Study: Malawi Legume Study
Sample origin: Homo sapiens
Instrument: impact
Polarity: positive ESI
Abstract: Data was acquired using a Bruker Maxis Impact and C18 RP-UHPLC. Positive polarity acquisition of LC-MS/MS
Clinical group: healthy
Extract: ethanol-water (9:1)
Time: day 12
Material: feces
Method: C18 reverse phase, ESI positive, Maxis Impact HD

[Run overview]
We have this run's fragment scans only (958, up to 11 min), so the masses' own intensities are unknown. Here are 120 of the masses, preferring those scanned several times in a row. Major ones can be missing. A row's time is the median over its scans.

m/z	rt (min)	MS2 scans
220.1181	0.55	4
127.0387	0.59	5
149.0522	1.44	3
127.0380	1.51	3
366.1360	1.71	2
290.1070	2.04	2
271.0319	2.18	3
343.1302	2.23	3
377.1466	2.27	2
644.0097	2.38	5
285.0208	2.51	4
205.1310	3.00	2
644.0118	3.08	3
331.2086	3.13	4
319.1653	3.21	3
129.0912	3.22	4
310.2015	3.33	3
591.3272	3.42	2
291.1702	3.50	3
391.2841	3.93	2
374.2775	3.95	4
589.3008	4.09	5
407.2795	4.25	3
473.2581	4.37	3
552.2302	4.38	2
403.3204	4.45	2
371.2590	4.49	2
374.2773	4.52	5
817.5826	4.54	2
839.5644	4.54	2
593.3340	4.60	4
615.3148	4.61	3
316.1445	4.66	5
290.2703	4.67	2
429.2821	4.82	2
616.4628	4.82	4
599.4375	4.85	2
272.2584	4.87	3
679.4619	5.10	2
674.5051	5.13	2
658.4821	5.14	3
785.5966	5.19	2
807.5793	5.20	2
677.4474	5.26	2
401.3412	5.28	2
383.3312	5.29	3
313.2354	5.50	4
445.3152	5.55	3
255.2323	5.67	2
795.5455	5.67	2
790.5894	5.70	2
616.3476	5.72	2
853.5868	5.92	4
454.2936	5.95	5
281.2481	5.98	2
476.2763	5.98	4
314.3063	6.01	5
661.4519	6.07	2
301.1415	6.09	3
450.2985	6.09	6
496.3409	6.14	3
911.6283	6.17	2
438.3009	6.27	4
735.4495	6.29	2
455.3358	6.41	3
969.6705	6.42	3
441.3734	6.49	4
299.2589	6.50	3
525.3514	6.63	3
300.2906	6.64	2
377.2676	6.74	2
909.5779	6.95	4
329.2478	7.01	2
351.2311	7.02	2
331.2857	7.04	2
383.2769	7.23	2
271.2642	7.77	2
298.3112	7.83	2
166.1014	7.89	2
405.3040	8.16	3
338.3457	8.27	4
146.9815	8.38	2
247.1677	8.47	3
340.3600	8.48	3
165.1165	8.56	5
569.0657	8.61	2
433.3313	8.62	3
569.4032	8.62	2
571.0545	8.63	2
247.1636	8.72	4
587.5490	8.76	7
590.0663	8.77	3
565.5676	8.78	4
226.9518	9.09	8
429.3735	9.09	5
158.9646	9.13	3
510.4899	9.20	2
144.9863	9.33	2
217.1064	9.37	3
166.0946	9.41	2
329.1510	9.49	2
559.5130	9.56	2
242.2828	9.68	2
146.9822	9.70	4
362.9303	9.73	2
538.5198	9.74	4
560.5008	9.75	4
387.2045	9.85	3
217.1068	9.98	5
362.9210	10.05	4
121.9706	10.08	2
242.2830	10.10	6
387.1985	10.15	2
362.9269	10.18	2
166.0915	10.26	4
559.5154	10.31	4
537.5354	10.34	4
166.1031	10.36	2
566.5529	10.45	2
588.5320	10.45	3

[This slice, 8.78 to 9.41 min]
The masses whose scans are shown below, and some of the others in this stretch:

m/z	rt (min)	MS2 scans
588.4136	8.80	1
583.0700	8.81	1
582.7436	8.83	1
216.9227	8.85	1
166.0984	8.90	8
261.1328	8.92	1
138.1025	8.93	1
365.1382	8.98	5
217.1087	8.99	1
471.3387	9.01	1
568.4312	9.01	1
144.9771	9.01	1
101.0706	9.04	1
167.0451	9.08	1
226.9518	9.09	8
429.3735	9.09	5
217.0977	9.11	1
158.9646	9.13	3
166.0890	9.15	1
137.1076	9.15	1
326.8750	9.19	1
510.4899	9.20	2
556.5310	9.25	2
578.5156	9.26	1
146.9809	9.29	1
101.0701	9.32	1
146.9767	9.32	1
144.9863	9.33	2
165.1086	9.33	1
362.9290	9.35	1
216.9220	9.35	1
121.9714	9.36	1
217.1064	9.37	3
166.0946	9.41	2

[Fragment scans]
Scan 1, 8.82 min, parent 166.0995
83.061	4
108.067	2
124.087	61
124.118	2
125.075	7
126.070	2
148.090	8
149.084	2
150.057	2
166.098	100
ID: Mass differences fit H2O to 148.090. Fragments with one fitting formula: 83.061 C4H7N2+. No formula scored well. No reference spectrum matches.

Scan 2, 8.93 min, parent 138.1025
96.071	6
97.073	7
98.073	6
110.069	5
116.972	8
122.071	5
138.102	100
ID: Ion formula probably C7H12N3+. The call may need more than this one scan.

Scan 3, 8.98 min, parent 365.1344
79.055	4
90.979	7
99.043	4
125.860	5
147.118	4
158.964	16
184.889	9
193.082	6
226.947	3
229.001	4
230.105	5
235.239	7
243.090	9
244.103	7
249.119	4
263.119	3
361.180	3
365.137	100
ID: Fragments with one fitting formula: 147.118 C11H15+, 79.055 C6H7+. No formula scored well. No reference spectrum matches.

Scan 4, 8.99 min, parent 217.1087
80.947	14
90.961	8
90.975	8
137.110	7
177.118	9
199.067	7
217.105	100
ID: Reads as inorganic or metal-containing ion. This scan alone may not settle the call. Confidence 0.75.

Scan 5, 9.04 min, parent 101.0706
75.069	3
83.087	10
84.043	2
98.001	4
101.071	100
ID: Ion formula probably C4H9N2O+. This scan alone may not settle the call.

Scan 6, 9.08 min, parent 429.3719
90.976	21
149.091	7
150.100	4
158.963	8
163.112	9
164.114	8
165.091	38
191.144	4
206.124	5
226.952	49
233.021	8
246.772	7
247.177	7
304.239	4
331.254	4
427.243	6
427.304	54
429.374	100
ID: Ion formula C29H49O2+; adduct and structure open. This scan alone may not settle the call.

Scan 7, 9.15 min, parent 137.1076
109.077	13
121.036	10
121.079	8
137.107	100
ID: Likely formula C8H12N2 ([M+H]+, ion C8H13N2+).

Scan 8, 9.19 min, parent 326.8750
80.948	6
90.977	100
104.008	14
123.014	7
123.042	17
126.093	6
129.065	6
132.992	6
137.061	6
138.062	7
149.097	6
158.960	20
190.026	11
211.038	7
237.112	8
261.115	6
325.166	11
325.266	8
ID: Probably not a sample metabolite as such: salt cluster ion, C2H6O6Cl2Na4K+. This scan alone may not settle the call. Confidence 0.92.

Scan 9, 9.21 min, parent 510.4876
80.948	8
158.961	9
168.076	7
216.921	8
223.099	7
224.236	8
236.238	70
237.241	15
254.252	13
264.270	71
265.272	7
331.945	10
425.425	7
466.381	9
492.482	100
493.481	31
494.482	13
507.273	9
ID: Likely formula C32H63NO3 ([M+H]+, ion C32H64NO3+). This scan alone may not settle the call. Confidence 0.86.
Peak assignments: m/z 224.236 C15H30N+; m/z 236.238 C16H30N+; m/z 264.270 C18H34N+; m/z 492.482 C32H62NO2+ (loss of H2O)

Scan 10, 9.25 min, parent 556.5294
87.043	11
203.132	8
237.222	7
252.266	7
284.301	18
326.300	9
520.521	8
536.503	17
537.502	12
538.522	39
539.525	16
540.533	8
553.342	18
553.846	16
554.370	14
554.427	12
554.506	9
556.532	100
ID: Ion formula probably C34H70NO4+.

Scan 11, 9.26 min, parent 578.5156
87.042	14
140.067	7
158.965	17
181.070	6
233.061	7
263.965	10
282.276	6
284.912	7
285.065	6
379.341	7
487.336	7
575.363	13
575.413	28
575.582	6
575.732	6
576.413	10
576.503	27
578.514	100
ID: Ion formula probably C34H69NNaO4+. Another ion of the same compound would help confirm this.

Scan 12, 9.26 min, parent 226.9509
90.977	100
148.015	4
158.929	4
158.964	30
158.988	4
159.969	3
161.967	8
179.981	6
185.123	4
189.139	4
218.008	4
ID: Reads as salt cluster ion. This scan alone may not settle the call. Confidence 0.95.

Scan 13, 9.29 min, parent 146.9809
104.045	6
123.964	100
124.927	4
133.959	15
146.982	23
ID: Reads as inorganic or metal-containing ion. Confidence 0.80.

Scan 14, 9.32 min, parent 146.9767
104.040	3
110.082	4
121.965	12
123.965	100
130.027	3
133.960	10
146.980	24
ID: Reads as inorganic or metal-containing ion. Confidence 0.80.

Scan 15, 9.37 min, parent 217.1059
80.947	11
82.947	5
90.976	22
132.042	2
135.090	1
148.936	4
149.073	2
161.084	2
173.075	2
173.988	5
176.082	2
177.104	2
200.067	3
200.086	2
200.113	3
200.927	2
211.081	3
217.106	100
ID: Reads as inorganic or metal-containing ion. This scan alone may not settle the call. Confidence 0.72.

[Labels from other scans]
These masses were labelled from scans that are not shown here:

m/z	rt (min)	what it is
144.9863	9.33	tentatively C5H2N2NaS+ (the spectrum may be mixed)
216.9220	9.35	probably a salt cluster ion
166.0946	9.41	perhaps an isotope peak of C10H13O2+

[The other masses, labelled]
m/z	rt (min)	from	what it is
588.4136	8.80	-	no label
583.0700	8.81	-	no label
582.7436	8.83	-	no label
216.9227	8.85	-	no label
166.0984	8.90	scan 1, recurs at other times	no label (perhaps background, or a peak's tail)
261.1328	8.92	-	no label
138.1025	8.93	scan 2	tentatively C7H12N3+
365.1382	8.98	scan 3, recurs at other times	no label (perhaps background, or a peak's tail)
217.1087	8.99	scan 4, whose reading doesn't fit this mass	no label
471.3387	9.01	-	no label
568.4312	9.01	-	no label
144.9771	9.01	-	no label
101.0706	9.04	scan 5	tentatively C4H9N2O+
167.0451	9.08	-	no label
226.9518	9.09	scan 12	probably a salt cluster ion
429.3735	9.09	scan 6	probably C29H49O2+
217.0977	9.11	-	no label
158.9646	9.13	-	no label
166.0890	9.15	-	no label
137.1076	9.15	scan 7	probably C8H12N2 [M+H]+
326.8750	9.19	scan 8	probably a salt cluster ion
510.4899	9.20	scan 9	probably C32H63NO3 [M+H]+
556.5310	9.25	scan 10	tentatively C34H70NO4+
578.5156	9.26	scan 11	tentatively C34H69NNaO4+
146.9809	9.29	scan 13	probably an inorganic or metal-containing ion
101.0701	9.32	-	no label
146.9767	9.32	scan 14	probably an inorganic or metal-containing ion
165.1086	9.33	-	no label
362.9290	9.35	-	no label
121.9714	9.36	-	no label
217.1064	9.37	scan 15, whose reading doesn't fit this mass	no label